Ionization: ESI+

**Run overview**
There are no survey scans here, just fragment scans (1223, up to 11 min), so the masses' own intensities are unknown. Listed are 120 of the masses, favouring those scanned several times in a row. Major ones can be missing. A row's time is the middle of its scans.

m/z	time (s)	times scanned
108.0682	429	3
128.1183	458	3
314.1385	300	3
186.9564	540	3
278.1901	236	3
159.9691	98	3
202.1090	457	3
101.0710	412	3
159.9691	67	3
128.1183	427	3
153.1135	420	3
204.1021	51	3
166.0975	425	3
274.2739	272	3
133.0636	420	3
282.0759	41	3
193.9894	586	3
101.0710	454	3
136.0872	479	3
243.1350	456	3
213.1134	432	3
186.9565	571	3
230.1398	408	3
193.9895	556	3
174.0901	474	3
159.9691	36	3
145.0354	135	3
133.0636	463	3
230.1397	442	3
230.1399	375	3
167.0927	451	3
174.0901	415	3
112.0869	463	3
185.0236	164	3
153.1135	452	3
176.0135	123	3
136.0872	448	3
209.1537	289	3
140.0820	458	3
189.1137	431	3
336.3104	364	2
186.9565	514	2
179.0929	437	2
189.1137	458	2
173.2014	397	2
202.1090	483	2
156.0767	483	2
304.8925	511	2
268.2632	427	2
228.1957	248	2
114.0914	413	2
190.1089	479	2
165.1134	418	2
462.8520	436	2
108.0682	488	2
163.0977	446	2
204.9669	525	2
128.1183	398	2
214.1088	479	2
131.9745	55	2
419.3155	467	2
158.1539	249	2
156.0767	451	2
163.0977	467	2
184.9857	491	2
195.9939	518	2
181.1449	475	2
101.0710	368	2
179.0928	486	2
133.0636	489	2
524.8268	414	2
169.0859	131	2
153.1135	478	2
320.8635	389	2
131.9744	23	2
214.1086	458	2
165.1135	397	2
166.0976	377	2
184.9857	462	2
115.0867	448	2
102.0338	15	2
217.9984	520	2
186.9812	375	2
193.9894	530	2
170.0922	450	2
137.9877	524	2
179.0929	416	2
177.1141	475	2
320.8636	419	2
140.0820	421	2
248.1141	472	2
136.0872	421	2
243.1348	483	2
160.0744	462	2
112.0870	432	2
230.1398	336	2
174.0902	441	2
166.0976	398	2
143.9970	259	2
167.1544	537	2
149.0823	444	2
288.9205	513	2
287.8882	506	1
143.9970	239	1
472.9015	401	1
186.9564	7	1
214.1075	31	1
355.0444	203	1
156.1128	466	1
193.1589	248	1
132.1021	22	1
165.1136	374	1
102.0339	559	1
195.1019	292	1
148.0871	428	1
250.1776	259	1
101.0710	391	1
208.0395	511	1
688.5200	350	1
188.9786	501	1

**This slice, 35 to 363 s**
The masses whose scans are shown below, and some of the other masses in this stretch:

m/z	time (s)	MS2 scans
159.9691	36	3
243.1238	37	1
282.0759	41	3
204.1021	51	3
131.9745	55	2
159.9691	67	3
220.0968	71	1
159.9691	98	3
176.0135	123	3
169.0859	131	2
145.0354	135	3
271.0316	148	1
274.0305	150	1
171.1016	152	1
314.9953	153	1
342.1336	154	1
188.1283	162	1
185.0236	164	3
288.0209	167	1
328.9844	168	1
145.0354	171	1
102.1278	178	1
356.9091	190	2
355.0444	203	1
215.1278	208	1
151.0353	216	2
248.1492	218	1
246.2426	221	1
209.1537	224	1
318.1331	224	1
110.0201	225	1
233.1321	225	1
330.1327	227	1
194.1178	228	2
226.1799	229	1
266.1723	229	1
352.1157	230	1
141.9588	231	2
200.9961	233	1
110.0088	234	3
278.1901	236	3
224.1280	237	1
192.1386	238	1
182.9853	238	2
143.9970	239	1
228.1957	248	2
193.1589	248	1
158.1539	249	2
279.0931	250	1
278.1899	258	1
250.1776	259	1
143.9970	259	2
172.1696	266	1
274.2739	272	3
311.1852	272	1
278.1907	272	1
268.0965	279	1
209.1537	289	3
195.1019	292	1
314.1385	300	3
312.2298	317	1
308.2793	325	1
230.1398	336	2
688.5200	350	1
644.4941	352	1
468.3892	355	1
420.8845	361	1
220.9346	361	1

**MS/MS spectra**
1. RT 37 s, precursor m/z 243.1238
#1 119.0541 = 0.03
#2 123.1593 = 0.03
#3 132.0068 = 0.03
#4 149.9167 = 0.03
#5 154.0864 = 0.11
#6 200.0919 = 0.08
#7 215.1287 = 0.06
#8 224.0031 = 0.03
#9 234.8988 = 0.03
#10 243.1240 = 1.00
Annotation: Best ion formula, uncertain: C12H19O5+. This scan alone may not settle the call.

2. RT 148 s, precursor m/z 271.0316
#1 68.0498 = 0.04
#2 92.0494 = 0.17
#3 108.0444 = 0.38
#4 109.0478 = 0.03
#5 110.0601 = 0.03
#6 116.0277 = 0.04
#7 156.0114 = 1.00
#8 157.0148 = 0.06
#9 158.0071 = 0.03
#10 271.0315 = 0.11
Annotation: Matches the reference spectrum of sulfamethizole. Formula C9H10N4O2S2, ion [M+H]+, structure Cc1nnc(NS(=O)(=O)c2ccc(N)cc2)s1. Compound class: Benzenoids / Benzene and substituted derivatives.
Annotated peaks: 92.0494: C6H6N+ from *c1ccc(N)cc1 | 108.0444: C6H6NO+ | 116.0277: C3H6N3S+ | 156.0114: C6H6NO2S+ from *S(=O)(=O)c1ccc(N)cc1 | 271.0315: precursor

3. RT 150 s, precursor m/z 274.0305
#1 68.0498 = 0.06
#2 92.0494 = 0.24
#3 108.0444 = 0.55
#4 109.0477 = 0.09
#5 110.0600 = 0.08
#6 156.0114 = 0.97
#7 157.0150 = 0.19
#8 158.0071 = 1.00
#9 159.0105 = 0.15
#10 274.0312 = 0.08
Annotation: Fragments with one fitting formula: 108.0444 C6H6NO+, 92.0494 C6H6N+, 68.0498 C4H6N+.

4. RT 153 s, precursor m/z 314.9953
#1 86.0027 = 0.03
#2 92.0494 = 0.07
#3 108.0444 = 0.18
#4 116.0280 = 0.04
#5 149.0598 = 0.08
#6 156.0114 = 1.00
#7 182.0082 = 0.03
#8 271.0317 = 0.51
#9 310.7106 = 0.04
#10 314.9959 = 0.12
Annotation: Elutes with scan 2, and the two masses fit one molecule, C9H10N4O2S2, as [M+H]+ there and [M+2Na-H]+ here. Going by this scan only: Fragments with one fitting formula: 108.0444 C6H6NO+, 92.0494 C6H6N+.

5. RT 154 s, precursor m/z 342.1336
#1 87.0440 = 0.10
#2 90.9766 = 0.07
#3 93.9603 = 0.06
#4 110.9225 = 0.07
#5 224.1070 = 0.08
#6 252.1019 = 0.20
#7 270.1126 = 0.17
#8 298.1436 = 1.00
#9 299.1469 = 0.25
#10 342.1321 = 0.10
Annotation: Formula candidates: C19H20NO5+, score 0.83. Under C19H20NO5+: fragment formulas: 298.1436 C18H20NO3+, 270.1126 C16H16NO3+, 252.1019 C16H14NO2+, 224.1070 C15H14NO+, 87.0440 C4H7O2+. Neutral losses: CO2 to 298.1436.

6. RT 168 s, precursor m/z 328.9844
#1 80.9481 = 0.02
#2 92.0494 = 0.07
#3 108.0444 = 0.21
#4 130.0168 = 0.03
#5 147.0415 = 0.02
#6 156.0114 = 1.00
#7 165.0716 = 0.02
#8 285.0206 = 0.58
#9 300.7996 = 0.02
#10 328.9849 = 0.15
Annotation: Fragments with one fitting formula: 108.0444 C6H6NO+, 92.0494 C6H6N+.

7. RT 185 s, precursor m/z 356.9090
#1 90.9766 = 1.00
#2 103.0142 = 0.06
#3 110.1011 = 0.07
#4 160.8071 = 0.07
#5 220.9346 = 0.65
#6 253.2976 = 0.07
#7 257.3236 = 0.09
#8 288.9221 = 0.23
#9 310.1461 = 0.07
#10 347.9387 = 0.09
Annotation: Not annotated.

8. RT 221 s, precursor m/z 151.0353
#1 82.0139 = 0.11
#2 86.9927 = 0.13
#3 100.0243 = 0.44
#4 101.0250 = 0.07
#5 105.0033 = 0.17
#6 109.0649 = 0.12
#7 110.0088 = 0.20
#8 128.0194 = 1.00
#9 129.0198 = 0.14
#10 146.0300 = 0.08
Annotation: Reads as magnesium adduct ion (MgC5H7N2O2+).

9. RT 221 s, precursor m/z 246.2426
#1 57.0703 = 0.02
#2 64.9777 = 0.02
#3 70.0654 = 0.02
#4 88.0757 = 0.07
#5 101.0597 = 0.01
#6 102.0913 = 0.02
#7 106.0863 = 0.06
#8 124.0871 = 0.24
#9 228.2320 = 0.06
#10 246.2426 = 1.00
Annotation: Ion formula C14H32NO2+; adduct and structure open.

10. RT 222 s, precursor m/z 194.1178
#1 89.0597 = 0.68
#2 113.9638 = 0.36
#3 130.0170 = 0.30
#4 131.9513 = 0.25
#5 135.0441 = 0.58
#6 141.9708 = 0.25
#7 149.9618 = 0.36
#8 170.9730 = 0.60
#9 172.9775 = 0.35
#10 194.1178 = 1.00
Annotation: Best ion formula, uncertain: C11H16NO2+. This scan alone may not settle the call. Some main peaks are unassigned, so the spectrum may be mixed.

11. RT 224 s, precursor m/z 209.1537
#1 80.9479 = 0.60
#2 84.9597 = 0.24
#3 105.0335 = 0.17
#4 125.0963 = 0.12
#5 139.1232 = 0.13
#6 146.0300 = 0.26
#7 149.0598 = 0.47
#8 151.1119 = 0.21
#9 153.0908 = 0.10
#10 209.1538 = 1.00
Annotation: Ion formula C13H21O2+; adduct and structure open. This scan alone may not settle the call. Some main peaks are unassigned, so the spectrum may be mixed.

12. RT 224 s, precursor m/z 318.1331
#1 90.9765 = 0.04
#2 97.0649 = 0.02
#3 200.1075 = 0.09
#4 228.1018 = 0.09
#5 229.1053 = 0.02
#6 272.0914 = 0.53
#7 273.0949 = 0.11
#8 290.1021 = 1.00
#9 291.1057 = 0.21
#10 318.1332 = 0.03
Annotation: Ion C17H20NO5+, likely [M+H]+ of C17H19NO5; structure open.
Annotated peaks: 200.1075: C13H14NO+ | 228.1018: C14H14NO2+ loss of C3H6O3 | 272.0914: C15H14NO4+ loss of C2H6O | 290.1021: C15H16NO5+ loss of C2H4 | 318.1332: precursor

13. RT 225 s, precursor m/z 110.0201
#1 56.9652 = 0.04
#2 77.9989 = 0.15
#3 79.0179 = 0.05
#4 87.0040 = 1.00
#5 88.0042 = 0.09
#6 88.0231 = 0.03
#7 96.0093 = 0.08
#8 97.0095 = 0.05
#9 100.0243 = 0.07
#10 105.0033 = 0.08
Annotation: Likely inorganic or metal-containing ion. This scan alone may not settle the call.

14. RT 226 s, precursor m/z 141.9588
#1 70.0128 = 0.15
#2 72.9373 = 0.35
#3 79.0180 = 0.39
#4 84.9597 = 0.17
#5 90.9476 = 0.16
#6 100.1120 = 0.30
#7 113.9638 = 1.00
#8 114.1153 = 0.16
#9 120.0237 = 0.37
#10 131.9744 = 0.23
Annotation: Reads as iron adduct ion (FeC3H4NO2+).

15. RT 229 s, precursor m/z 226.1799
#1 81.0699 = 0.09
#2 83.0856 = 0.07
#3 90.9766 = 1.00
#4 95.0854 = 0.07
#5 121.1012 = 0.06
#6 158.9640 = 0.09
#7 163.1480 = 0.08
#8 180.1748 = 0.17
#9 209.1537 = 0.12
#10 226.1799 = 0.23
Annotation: Best ion formula, uncertain: C13H24NO2+. Some main peaks are unassigned, so the spectrum may be mixed.

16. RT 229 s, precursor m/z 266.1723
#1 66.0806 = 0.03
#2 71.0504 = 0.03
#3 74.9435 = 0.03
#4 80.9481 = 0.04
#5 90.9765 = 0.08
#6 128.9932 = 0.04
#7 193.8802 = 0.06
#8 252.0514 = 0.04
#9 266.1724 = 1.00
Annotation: Ion formula C13H25NNaO3+; adduct and structure open. Another ion of the same compound would help confirm this.

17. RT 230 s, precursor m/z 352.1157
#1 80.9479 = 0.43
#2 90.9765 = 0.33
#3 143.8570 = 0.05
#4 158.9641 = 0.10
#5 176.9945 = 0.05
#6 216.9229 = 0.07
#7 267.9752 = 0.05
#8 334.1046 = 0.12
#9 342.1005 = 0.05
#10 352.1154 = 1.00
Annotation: Ion formula C18H19NNaO5+; adduct and structure open. Another ion of the same compound would help confirm this.

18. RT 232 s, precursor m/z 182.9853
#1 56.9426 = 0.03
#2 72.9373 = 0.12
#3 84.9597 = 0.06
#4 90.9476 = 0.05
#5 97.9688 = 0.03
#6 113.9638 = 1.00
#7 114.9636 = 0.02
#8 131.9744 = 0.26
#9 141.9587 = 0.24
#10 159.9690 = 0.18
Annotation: Likely inorganic or metal-containing ion.

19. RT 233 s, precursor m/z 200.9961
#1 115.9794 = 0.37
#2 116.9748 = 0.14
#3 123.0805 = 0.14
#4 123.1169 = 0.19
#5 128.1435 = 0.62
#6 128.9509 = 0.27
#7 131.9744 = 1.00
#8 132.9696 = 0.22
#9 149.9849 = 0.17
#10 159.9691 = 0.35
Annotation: Likely inorganic or metal-containing ion.

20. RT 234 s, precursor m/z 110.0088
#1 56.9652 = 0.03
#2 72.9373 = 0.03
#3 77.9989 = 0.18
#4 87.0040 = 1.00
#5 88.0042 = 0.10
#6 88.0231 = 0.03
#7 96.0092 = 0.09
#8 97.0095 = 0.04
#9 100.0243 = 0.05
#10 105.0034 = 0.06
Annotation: Reads as magnesium adduct ion (MgC3H4NO2+).

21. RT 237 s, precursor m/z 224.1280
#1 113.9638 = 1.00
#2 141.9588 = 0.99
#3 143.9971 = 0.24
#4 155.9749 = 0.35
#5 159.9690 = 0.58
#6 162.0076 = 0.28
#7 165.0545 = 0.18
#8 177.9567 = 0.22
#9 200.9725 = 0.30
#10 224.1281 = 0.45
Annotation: Best ion formula, uncertain: C12H18NO3+. The call may need more than this one scan. Some main peaks are unassigned, so the spectrum may be mixed.

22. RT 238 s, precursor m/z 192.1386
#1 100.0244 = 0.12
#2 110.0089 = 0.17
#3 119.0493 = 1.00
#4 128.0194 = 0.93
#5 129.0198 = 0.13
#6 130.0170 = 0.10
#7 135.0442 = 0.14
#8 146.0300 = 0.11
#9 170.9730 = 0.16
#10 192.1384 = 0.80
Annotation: Ion formula C12H18NO+; adduct and structure open. Some main peaks are unassigned, so the spectrum may be mixed.

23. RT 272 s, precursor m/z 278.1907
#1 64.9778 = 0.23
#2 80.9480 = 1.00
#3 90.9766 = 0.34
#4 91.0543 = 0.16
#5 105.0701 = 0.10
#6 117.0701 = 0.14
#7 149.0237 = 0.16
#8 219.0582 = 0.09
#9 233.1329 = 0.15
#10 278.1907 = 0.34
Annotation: Ion formula C20H24N+; adduct and structure open. Some main peaks are unassigned, so the spectrum may be mixed.

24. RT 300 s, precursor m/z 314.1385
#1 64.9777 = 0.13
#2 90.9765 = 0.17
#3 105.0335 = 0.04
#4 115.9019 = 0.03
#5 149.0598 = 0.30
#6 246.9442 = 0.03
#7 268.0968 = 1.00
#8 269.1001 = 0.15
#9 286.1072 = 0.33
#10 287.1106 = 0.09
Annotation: Likely Coumarin 314, CCOC(=O)c1cc2cc3c4c(c2oc1=O)CCCN4CCC3 (C18H19NO4, [M+H]+). This scan alone may not settle the call.
Candidates for C18H19NO4 [M+H]+, with the chance of each: Coumarin 314, CCOC(=O)c1cc2cc3c4c(c2oc1=O)CCCN4CCC3 0.81 | other 0.19
Annotated peaks: 105.0335: C7H5O+ | 149.0598: C9H9O2+ | 268.0968: C16H14NO3+ loss of C2H6O | 286.1072: C16H16NO4+ loss of C2H4

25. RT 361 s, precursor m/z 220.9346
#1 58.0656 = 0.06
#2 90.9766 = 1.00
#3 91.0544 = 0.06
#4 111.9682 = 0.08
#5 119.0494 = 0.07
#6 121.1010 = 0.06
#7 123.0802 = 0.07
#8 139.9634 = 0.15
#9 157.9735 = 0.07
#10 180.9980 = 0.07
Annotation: Likely inorganic or metal-containing ion.

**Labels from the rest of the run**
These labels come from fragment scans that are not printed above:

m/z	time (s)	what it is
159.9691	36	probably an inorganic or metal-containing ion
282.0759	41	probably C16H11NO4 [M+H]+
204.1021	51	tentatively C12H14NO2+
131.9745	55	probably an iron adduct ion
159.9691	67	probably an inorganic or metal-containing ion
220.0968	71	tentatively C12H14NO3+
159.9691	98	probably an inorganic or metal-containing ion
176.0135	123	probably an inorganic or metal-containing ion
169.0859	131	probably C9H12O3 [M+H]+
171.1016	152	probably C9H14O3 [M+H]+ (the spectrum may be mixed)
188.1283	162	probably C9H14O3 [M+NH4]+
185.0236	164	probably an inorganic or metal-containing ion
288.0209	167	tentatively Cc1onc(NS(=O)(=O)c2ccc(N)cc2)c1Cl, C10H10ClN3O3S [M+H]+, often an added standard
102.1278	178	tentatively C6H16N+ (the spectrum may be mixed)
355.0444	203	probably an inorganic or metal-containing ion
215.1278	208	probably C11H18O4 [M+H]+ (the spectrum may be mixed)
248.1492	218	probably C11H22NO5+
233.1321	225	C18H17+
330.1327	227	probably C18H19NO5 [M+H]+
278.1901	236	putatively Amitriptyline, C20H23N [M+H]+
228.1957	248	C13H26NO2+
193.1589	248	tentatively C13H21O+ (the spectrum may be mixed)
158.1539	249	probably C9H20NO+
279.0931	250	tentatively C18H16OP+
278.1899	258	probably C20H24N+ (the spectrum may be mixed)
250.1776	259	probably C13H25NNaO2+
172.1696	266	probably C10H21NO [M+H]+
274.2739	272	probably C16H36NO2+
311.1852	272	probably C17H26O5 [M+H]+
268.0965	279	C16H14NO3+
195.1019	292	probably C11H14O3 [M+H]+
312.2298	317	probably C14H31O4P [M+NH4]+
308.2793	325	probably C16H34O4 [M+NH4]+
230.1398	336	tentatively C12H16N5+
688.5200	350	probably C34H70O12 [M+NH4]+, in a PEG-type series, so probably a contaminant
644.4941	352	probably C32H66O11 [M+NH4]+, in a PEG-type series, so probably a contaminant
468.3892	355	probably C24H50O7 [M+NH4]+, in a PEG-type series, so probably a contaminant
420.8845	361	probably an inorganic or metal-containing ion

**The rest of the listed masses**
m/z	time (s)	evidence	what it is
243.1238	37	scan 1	tentatively C12H19O5+
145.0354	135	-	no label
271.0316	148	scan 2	putatively sulfamethizole, C9H10N4O2S2 [M+H]+, often an added standard
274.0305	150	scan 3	no label
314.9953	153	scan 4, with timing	probably [M+2Na-H]+ of the molecule that gives 271.0316 (putatively sulfamethizole), often an added standard
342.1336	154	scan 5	no label
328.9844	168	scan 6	no label
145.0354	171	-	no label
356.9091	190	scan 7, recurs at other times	no label (perhaps background, or a peak's tail)
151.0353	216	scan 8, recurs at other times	probably a magnesium adduct ion (perhaps background, or a peak's tail)
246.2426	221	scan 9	probably C14H32NO2+
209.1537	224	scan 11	probably C13H21O2+ (the spectrum may be mixed)
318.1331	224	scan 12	probably C17H19NO5 [M+H]+
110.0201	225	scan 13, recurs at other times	probably an inorganic or metal-containing ion (perhaps background, or a peak's tail)
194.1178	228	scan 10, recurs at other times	tentatively C11H16NO2+ (the spectrum may be mixed) (perhaps background, or a peak's tail)
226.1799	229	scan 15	tentatively C13H24NO2+ (the spectrum may be mixed)
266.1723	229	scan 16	probably C13H25NNaO3+
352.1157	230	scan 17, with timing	probably [M+Na]+ of the molecule that gives 330.1327 (C18H19NO5)
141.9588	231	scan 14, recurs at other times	probably an iron adduct ion (perhaps background, or a peak's tail)
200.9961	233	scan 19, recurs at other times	probably an inorganic or metal-containing ion (perhaps background, or a peak's tail)
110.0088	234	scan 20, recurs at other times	probably a magnesium adduct ion (perhaps background, or a peak's tail)
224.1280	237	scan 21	tentatively C12H18NO3+ (the spectrum may be mixed)
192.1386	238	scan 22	probably C12H18NO+ (the spectrum may be mixed)
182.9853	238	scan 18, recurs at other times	probably an inorganic or metal-containing ion (perhaps background, or a peak's tail)
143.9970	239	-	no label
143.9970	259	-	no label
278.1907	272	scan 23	probably C20H24N+ (the spectrum may be mixed)
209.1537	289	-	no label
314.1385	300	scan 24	likely Coumarin 314, C18H19NO4 [M+H]+, usually a lab contaminant
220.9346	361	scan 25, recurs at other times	probably an inorganic or metal-containing ion (perhaps background, or a peak's tail)

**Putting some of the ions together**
- At 148 s, 2 masses probably come from one molecule, putatively sulfamethizole (C9H10N4O2S2), often an added standard: 271.0316 [M+H]+ and 314.9953 [M+2Na-H]+.
- At 227 s, 2 masses probably come from one molecule, C18H19NO5: 330.1327 [M+H]+ and 352.1157 [M+Na]+.